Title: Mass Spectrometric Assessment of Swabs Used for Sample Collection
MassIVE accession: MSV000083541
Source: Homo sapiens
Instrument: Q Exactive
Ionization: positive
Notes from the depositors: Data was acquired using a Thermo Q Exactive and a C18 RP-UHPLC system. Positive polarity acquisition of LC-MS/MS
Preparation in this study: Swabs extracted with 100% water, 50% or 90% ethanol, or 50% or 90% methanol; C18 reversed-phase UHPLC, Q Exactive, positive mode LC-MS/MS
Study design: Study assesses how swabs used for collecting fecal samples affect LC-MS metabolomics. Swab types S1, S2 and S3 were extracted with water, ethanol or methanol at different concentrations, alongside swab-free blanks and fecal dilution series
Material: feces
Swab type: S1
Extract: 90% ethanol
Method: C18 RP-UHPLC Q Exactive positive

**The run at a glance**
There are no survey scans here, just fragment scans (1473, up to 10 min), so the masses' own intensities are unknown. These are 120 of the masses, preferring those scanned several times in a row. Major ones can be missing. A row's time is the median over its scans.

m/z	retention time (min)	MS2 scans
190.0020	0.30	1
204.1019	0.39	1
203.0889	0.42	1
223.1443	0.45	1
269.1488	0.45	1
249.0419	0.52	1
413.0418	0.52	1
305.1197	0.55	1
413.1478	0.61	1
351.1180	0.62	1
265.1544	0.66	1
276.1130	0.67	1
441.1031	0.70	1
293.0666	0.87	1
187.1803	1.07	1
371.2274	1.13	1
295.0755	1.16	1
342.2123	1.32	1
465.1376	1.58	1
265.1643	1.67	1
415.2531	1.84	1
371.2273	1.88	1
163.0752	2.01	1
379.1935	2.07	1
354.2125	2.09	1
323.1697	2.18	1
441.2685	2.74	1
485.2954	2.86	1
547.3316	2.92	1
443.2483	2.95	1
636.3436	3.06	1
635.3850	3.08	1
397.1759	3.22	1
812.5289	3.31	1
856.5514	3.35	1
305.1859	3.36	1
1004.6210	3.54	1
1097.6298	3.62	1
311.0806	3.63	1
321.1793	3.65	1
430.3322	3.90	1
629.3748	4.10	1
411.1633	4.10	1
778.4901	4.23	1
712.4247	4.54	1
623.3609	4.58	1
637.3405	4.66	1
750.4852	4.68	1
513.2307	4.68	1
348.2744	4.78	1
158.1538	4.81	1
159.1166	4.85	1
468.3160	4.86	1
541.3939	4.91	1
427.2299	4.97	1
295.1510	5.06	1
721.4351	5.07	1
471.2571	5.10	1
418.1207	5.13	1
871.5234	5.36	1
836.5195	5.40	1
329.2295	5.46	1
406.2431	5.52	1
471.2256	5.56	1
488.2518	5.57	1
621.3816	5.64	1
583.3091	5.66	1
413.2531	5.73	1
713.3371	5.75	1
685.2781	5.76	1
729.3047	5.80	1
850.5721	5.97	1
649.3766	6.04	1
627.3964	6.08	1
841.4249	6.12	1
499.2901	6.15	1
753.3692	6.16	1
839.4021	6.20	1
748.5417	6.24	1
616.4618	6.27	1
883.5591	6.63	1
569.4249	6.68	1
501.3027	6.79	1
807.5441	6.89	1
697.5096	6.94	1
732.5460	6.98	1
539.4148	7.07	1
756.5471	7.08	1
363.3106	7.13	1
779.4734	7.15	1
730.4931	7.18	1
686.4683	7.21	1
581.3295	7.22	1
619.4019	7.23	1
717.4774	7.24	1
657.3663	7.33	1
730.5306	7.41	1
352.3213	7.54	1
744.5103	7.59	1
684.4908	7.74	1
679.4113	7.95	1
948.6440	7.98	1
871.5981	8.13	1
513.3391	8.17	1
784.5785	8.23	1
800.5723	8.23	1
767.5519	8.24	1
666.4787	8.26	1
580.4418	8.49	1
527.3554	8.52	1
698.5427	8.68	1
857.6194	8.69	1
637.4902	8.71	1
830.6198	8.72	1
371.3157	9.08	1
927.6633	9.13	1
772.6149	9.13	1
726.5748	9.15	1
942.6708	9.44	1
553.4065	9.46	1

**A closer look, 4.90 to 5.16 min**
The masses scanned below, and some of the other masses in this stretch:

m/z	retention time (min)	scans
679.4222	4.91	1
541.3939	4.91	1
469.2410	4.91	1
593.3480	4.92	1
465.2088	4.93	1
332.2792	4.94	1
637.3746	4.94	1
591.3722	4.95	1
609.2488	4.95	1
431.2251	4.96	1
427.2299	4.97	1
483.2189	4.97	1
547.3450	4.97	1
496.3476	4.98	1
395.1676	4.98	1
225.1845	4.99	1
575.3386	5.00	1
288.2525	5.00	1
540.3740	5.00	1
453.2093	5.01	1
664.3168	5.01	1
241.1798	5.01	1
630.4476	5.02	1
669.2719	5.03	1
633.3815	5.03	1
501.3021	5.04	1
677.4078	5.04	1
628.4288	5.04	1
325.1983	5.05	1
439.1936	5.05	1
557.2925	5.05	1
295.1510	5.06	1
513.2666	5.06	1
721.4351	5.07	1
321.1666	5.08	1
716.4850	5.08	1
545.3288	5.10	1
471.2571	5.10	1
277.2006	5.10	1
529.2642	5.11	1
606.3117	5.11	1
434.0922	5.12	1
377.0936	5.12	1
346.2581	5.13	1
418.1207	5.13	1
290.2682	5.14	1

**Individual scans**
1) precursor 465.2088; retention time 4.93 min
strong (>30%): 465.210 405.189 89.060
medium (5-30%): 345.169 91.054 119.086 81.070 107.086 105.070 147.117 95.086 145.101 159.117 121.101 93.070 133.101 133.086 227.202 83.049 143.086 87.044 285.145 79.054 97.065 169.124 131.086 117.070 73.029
Tentative composition C22H34NaO9+. Estimated probability 0.81.
Annotated peaks:
  465.210 C22H34NaO9+ precursor
  405.189 C20H30NaO7+ loss of C2H4O2
  345.169 C20H25O5+
  285.145 C16H22NaO3+
  227.202 C14H27O2+
  159.117 C12H15+
  147.117 C11H15+
  145.101 C11H13+
  143.086 C11H11+
  131.086 C10H11+
  121.101 C9H13+
  119.086 C9H11+
  117.070 C9H9+
  107.086 C8H11+
  105.070 C8H9+
  97.065 C6H9O+
  95.086 C7H11+
  93.070 C7H9+
  91.054 C7H7+
  89.060 C4H9O2+
  87.044 C4H7O2+
  83.049 C5H7O+
  81.070 C6H9+
  79.054 C6H7+
  73.029 C3H5O2+

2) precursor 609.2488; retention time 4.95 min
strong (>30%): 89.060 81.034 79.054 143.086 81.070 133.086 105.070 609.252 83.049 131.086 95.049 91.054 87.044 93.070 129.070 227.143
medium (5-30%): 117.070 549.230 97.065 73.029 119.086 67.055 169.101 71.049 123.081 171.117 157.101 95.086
Tentative composition C28H42NaO13+. Estimated probability 0.61.
Annotated peaks:
  609.252 C28H42NaO13+ precursor
  549.230 C26H38NaO11+ loss of C2H4O2
  227.143 C16H19O+
  171.117 C13H15+
  169.101 C13H13+
  157.101 C12H13+
  143.086 C11H11+
  131.086 C10H11+
  129.070 C10H9+
  123.081 C8H11O+
  119.086 C9H11+
  117.070 C9H9+
  105.070 C8H9+
  97.065 C6H9O+
  95.086 C7H11+
  95.049 C6H7O+
  93.070 C7H9+
  91.054 C7H7+
  89.060 C4H9O2+
  87.044 C4H7O2+
  83.049 C5H7O+
  81.070 C6H9+
  81.034 C5H5O+
  79.054 C6H7+
  73.029 C3H5O2+
  71.049 C4H7O+
  67.055 C5H7+

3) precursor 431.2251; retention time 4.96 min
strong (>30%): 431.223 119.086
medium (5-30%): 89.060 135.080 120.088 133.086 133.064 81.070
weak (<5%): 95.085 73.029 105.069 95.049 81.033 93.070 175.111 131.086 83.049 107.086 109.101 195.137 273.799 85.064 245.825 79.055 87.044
Low-mass fragments fit 135.080 C9H11O+, 131.086 C10H11+, 119.086 C9H11+, 109.101 C8H13+, 107.086 C8H11+, 105.069 C8H9+, 95.085 C7H11+, 95.049 C6H7O+, 93.070 C7H9+, 89.060 C4H9O2+, 83.049 C5H7O+, 81.070 C6H9+, 81.033 C5H5O+, 73.029 C3H5O2+. Commonly read as 89.060 (polyethylene glycol unit), though other structures fit.

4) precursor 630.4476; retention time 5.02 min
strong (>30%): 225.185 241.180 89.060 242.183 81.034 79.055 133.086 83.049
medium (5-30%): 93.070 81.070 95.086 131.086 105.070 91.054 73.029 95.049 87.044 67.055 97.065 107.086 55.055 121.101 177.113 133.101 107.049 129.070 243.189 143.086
Low-mass fragments fit 143.086 C11H11+, 131.086 C10H11+, 129.070 C10H9+, 121.101 C9H13+, 107.086 C8H11+, 107.049 C7H7O+, 105.070 C8H9+, 97.065 C6H9O+, 95.086 C7H11+, 95.049 C6H7O+, 93.070 C7H9+, 91.054 C7H7+, 89.060 C4H9O2+, 87.044 C4H7O2+, 83.049 C5H7O+, 81.070 C6H9+, 81.034 C5H5O+, 79.055 C6H7+, 73.029 C3H5O2+, 67.055 C5H7+, 55.055 C4H7+. Commonly read as 91.054 (benzyl or tropylium), 89.060 (polyethylene glycol unit), though other structures fit.

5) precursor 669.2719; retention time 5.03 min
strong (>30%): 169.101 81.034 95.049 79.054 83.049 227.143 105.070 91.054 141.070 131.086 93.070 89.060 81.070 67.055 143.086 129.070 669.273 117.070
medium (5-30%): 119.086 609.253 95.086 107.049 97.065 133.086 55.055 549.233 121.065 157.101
Likely formula C30H46O15 ([M+Na]+, ion C30H46NaO15+). Another ion of the same compound would help confirm this. Estimated probability 0.86.
Annotated peaks:
  669.273 C30H46NaO15+ precursor
  609.253 C28H42NaO13+ loss of C2H4O2
  549.233 C28H37O11+
  227.143 C16H19O+
  169.101 C13H13+
  157.101 C12H13+
  143.086 C11H11+
  141.070 C11H9+
  131.086 C10H11+
  129.070 C10H9+
  121.065 C8H9O+
  119.086 C9H11+
  117.070 C9H9+
  107.049 C7H7O+
  105.070 C8H9+
  97.065 C6H9O+
  95.086 C7H11+
  95.049 C6H7O+
  93.070 C7H9+
  91.054 C7H7+
  89.060 C4H9O2+
  83.049 C5H7O+
  81.070 C6H9+
  81.034 C5H5O+
  79.054 C6H7+
  67.055 C5H7+
  55.055 C4H7+

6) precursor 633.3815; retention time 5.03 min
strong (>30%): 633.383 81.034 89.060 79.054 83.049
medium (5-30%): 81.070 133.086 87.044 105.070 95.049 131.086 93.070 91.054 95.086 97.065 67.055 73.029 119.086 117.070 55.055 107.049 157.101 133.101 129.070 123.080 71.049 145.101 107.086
Likely formula C30H58O12 ([M+Na]+, ion C30H58NaO12+). Another ion of the same compound would help confirm this. Estimated probability 0.73.
Annotated peaks:
  633.383 C30H58NaO12+ precursor
  157.101 C12H13+
  145.101 C11H13+
  131.086 C10H11+
  129.070 C10H9+
  123.080 C8H11O+
  119.086 C9H11+
  117.070 C9H9+
  107.086 C8H11+
  107.049 C7H7O+
  105.070 C8H9+
  97.065 C6H9O+
  95.086 C7H11+
  95.049 C6H7O+
  93.070 C7H9+
  91.054 C7H7+
  89.060 C4H9O2+
  87.044 C4H7O2+
  83.049 C5H7O+
  81.070 C6H9+
  81.034 C5H5O+
  79.054 C6H7+
  73.029 C3H5O2+
  71.049 C4H7O+
  67.055 C5H7+
  55.055 C4H7+

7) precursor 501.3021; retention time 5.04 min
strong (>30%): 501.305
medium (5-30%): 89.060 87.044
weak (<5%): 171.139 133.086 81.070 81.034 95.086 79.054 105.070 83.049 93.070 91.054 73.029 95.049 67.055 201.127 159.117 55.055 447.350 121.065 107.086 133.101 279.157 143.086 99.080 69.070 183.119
Likely formula C24H46O9 ([M+Na]+, ion C24H46NaO9+). Another ion of the same compound would help confirm this. Estimated probability 0.88.
Annotated peaks:
  501.305 C24H46NaO9+ precursor
  279.157 C14H24NaO4+
  201.127 C14H17O+
  171.139 C10H19O2+
  159.117 C12H15+
  143.086 C11H11+
  121.065 C8H9O+
  107.086 C8H11+
  105.070 C8H9+
  99.080 C6H11O+
  95.086 C7H11+
  95.049 C6H7O+
  93.070 C7H9+
  91.054 C7H7+
  89.060 C4H9O2+
  87.044 C4H7O2+
  83.049 C5H7O+
  81.070 C6H9+
  81.034 C5H5O+
  79.054 C6H7+
  73.029 C3H5O2+
  69.070 C5H9+
  67.055 C5H7+
  55.055 C4H7+

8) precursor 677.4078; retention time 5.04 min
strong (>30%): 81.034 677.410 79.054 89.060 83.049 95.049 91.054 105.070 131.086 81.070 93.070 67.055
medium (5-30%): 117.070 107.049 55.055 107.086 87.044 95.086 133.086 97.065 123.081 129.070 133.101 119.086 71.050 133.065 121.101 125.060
Likely formula C32H62O13 ([M+Na]+, ion C32H62NaO13+). Another ion of the same compound would help confirm this. Estimated probability 0.73.
Annotated peaks:
  677.410 C32H62NaO13+ precursor
  133.065 C9H9O+
  131.086 C10H11+
  129.070 C10H9+
  125.060 C7H9O2+
  123.081 C8H11O+
  121.101 C9H13+
  119.086 C9H11+
  117.070 C9H9+
  107.086 C8H11+
  107.049 C7H7O+
  105.070 C8H9+
  97.065 C6H9O+
  95.086 C7H11+
  95.049 C6H7O+
  93.070 C7H9+
  91.054 C7H7+
  89.060 C4H9O2+
  87.044 C4H7O2+
  83.049 C5H7O+
  81.070 C6H9+
  81.034 C5H5O+
  79.054 C6H7+
  71.050 C4H7O+
  67.055 C5H7+
  55.055 C4H7+

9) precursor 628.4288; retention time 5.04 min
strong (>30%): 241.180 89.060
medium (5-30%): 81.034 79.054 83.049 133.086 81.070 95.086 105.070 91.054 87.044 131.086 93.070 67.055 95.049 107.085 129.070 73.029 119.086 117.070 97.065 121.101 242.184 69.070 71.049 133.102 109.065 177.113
Tentative composition C30H62NO12+. Estimated probability 0.65.
Annotated peaks:
  241.180 C14H25O3+
  131.086 C10H11+
  129.070 C10H9+
  121.101 C9H13+
  119.086 C9H11+
  117.070 C9H9+
  109.065 C7H9O+
  107.085 C8H11+
  105.070 C8H9+
  97.065 C6H9O+
  95.086 C7H11+
  95.049 C6H7O+
  93.070 C7H9+
  91.054 C7H7+
  89.060 C4H9O2+
  87.044 C4H7O2+
  83.049 C5H7O+
  81.070 C6H9+
  81.034 C5H5O+
  79.054 C6H7+
  73.029 C3H5O2+
  71.049 C4H7O+
  69.070 C5H9+
  67.055 C5H7+

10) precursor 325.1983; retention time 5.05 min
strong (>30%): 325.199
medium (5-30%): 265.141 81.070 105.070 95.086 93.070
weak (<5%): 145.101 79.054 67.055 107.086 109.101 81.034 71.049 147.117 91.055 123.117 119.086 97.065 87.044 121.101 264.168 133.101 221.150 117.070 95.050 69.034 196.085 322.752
Likely formula C16H30O5 ([M+Na]+, ion C16H30NaO5+). Estimated probability 0.77.
Annotated peaks:
  325.199 C16H30NaO5+ precursor
  265.141 C13H22NaO4+ loss of C3H8O
  147.117 C11H15+
  145.101 C11H13+
  123.117 C9H15+
  121.101 C9H13+
  119.086 C9H11+
  117.070 C9H9+
  109.101 C8H13+
  107.086 C8H11+
  105.070 C8H9+
  97.065 C6H9O+
  95.086 C7H11+
  95.050 C6H7O+
  93.070 C7H9+
  91.055 C7H7+
  87.044 C4H7O2+
  81.070 C6H9+
  81.034 C5H5O+
  79.054 C6H7+
  71.049 C4H7O+
  69.034 C4H5O+
  67.055 C5H7+

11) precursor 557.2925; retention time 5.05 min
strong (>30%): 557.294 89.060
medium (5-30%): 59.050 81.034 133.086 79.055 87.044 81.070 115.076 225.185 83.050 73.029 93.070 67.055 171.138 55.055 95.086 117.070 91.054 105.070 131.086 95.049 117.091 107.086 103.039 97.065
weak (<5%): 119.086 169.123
Tentative composition C28H45O11+. This scan alone may not settle the call. Estimated probability 0.74.
Annotated peaks:
  557.294 C28H45O11+ precursor
  225.185 C14H25O2+
  171.138 C10H19O2+
  169.123 C10H17O2+
  131.086 C10H11+
  119.086 C9H11+
  117.091 C6H13O2+
  117.070 C9H9+
  115.076 C6H11O2+
  107.086 C8H11+
  105.070 C8H9+
  103.039 C4H7O3+
  97.065 C6H9O+
  95.086 C7H11+
  95.049 C6H7O+
  93.070 C7H9+
  91.054 C7H7+
  89.060 C4H9O2+
  87.044 C4H7O2+
  83.050 C5H7O+
  81.070 C6H9+
  81.034 C5H5O+
  79.055 C6H7+
  73.029 C3H5O2+
  67.055 C5H7+
  59.050 C3H7O+
  55.055 C4H7+

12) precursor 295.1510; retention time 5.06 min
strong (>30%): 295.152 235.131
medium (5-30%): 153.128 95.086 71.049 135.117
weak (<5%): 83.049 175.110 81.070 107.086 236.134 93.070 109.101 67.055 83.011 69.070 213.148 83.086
Precursor loses C2H4O2 to 235.131. Low-mass fragments fit 153.128 C10H17O+, 135.117 C10H15+, 107.086 C8H11+, 95.086 C7H11+, 83.049 C5H7O+, 81.070 C6H9+, 71.049 C4H7O+.

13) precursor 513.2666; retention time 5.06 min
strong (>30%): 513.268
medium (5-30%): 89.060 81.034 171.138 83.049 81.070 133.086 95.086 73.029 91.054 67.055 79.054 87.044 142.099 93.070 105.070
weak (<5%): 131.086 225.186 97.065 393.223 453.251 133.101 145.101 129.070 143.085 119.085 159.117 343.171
Ranked ion formulas (unconfirmed): C24H42NaO10+, score 0.26. Low-mass fragments fit 171.138 C10H19O2+, 159.117 C12H15+, 145.101 C11H13+, 143.085 C11H11+, 131.086 C10H11+, 129.070 C10H9+, 119.085 C9H11+, 105.070 C8H9+, 97.065 C6H9O+, 95.086 C7H11+, 93.070 C7H9+, 91.054 C7H7+, 89.060 C4H9O2+, 87.044 C4H7O2+, 83.049 C5H7O+, 81.070 C6H9+, 81.034 C5H5O+, 79.054 C6H7+, 73.029 C3H5O2+, 67.055 C5H7+. Commonly read as 91.054 (benzyl or tropylium), 89.060 (polyethylene glycol unit), though other structures fit.

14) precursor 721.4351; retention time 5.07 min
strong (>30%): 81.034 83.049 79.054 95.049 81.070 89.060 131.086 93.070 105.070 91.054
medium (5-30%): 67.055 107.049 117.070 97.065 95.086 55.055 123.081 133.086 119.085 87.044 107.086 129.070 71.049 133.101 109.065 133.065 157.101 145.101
Ranked ion formulas (unconfirmed): C36H65O14+, score 0.50. Low-mass fragments fit 157.101 C12H13+, 145.101 C11H13+, 131.086 C10H11+, 129.070 C10H9+, 123.081 C8H11O+, 119.085 C9H11+, 117.070 C9H9+, 109.065 C7H9O+, 107.086 C8H11+, 107.049 C7H7O+, 105.070 C8H9+, 97.065 C6H9O+, 95.086 C7H11+, 95.049 C6H7O+, 93.070 C7H9+, 91.054 C7H7+, 89.060 C4H9O2+, 87.044 C4H7O2+, 83.049 C5H7O+, 81.070 C6H9+, 81.034 C5H5O+, 79.054 C6H7+, 71.049 C4H7O+, 67.055 C5H7+, 55.055 C4H7+. Commonly read as 91.054 (benzyl or tropylium), 89.060 (polyethylene glycol unit), though other structures fit.

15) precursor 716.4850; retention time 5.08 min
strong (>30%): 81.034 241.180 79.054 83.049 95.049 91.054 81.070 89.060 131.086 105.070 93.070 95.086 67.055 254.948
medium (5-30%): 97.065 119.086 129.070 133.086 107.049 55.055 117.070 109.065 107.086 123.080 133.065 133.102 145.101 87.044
Ranked ion formulas (unconfirmed): C38H71NO9P+, score 0.71. Top candidate: [M+H]+ of C38H70NO9P. If C38H71NO9P+: peaks explained: 241.180 C14H25O3+, 145.101 C11H13+, 133.065 C9H9O+, 131.086 C10H11+, 129.070 C10H9+, 123.080 C8H11O+, 119.086 C9H11+, 117.070 C9H9+, 109.065 C7H9O+, 107.086 C8H11+, 107.049 C7H7O+, 105.070 C8H9+, 97.065 C6H9O+, 95.086 C7H11+, 95.049 C6H7O+, 93.070 C7H9+, 91.054 C7H7+, 87.044 C4H7O2+, 83.049 C5H7O+, 81.070 C6H9+, 81.034 C5H5O+, 79.054 C6H7+, 67.055 C5H7+, 55.055 C4H7+.

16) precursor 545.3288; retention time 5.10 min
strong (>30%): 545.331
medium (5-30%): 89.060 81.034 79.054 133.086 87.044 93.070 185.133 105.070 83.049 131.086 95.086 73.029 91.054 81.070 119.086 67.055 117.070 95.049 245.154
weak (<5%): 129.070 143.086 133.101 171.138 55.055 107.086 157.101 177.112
Tentative composition C26H50NaO10+. Another ion of the same compound would help confirm this. Estimated probability 0.71.
Annotated peaks:
  545.331 C26H50NaO10+ precursor
  245.154 C16H21O2+
  185.133 C14H17+
  171.138 C10H19O2+
  157.101 C12H13+
  143.086 C11H11+
  131.086 C10H11+
  129.070 C10H9+
  119.086 C9H11+
  117.070 C9H9+
  107.086 C8H11+
  105.070 C8H9+
  95.086 C7H11+
  95.049 C6H7O+
  93.070 C7H9+
  91.054 C7H7+
  89.060 C4H9O2+
  87.044 C4H7O2+
  83.049 C5H7O+
  81.070 C6H9+
  81.034 C5H5O+
  79.054 C6H7+
  73.029 C3H5O2+
  67.055 C5H7+
  55.055 C4H7+

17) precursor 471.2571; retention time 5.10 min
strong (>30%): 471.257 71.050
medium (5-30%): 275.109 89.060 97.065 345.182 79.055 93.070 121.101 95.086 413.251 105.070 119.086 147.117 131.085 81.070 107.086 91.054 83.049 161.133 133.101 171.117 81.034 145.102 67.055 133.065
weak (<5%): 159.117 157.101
Tentative composition C24H39O9+. This scan alone may not settle the call. Estimated probability 0.79.
Annotated peaks:
  471.257 C24H39O9+ precursor
  171.117 C13H15+
  161.133 C12H17+
  159.117 C12H15+
  157.101 C12H13+
  147.117 C11H15+
  145.102 C11H13+
  133.065 C9H9O+
  131.085 C10H11+
  121.101 C9H13+
  119.086 C9H11+
  107.086 C8H11+
  105.070 C8H9+
  97.065 C6H9O+
  95.086 C7H11+
  93.070 C7H9+
  91.054 C7H7+
  89.060 C4H9O2+
  83.049 C5H7O+
  81.070 C6H9+
  81.034 C5H5O+
  79.055 C6H7+
  71.050 C4H7O+
  67.055 C5H7+

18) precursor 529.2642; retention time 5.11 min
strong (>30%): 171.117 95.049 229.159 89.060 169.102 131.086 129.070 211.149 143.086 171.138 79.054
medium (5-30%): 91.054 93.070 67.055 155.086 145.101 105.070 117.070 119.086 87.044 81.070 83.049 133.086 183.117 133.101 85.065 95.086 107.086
Likely formula C26H40O11 ([M+H]+, ion C26H41O11+). Estimated probability 0.79.
Annotated peaks:
  229.159 C16H21O+
  211.149 C16H19+
  183.117 C14H15+
  171.138 C10H19O2+
  171.117 C13H15+
  169.102 C13H13+
  155.086 C12H11+
  145.101 C11H13+
  143.086 C11H11+
  131.086 C10H11+
  129.070 C10H9+
  119.086 C9H11+
  117.070 C9H9+
  107.086 C8H11+
  105.070 C8H9+
  95.086 C7H11+
  95.049 C6H7O+
  93.070 C7H9+
  91.054 C7H7+
  89.060 C4H9O2+
  87.044 C4H7O2+
  85.065 C5H9O+
  83.049 C5H7O+
  81.070 C6H9+
  79.054 C6H7+
  67.055 C5H7+

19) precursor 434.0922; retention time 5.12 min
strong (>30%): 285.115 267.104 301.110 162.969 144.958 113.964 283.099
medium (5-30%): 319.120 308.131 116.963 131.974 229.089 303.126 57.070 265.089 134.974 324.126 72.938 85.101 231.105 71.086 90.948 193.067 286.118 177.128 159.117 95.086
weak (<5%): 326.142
Reads as iron adduct ion (FeC16H28NO7S+). Estimated probability 0.51.

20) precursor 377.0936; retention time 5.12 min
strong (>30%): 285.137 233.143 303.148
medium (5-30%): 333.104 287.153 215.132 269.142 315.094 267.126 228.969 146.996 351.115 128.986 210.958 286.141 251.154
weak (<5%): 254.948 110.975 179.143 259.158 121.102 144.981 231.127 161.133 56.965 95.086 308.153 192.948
Reads as calcium adduct ion (CaC14H25O7S+). Estimated probability 0.50.

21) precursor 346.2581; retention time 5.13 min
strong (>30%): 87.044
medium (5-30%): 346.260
The ion is C18H36NO5+. This scan alone may not settle the call. Estimated probability 0.96.
Annotated peaks:
  346.260 C18H36NO5+ precursor
  87.044 C4H7O2+

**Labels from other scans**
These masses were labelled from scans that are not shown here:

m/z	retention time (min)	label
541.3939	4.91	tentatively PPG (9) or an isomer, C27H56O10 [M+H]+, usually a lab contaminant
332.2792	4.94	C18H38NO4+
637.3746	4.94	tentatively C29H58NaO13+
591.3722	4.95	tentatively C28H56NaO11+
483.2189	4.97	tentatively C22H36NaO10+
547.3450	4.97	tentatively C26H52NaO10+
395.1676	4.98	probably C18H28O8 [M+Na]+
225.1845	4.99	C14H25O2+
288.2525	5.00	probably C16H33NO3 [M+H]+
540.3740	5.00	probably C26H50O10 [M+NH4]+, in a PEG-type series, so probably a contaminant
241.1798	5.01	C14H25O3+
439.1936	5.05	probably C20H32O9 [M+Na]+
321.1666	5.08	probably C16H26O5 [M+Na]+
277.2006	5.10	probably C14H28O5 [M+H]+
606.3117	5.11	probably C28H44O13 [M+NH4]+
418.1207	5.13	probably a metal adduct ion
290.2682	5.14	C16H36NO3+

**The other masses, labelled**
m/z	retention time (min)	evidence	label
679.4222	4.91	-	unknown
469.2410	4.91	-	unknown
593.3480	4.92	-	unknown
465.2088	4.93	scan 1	tentatively C22H34NaO9+
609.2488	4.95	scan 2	tentatively C28H42NaO13+
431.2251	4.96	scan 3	unknown
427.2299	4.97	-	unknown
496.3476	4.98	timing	probably [M+NH4]+ of the molecule that gives 501.3021 (C24H46O9), in a PEG-type series, so probably a contaminant
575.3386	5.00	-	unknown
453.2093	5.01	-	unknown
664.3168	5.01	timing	probably [M+NH4]+ of the molecule that gives 669.2719 (C30H46O15)
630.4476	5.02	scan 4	unknown
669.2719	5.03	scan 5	probably C30H46O15 [M+Na]+
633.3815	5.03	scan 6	probably C30H58O12 [M+Na]+, in a PEG-type series, so probably a contaminant
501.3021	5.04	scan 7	probably C24H46O9 [M+Na]+, in a PEG-type series, so probably a contaminant
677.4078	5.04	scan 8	probably C32H62O13 [M+Na]+, in a PEG-type series, so probably a contaminant
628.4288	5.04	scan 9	tentatively C30H62NO12+, in a PEG-type series, so probably a contaminant
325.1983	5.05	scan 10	probably C16H30O5 [M+Na]+
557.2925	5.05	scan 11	tentatively C28H45O11+
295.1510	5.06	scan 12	unknown
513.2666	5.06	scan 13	unknown
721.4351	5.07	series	likely a PEG-type polymer or detergent, in a series 44.026 Da apart in neutral mass
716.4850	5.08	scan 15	unknown
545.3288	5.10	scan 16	tentatively C26H50NaO10+, in a PEG-type series, so probably a contaminant
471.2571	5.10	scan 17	tentatively C24H39O9+
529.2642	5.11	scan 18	probably C26H40O11 [M+H]+
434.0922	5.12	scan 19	probably an iron adduct ion
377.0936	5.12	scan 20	probably a calcium adduct ion
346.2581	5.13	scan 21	probably C18H36NO5+

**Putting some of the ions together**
- At 5.03 min, 2 masses probably come from one molecule, C30H46O15: 669.2719 [M+Na]+ and 664.3168 [M+NH4]+.
- At 5.04 min, 2 masses probably come from one molecule, C24H46O9, in a PEG-type series, so probably a contaminant: 501.3021 [M+Na]+ and 496.3476 [M+NH4]+.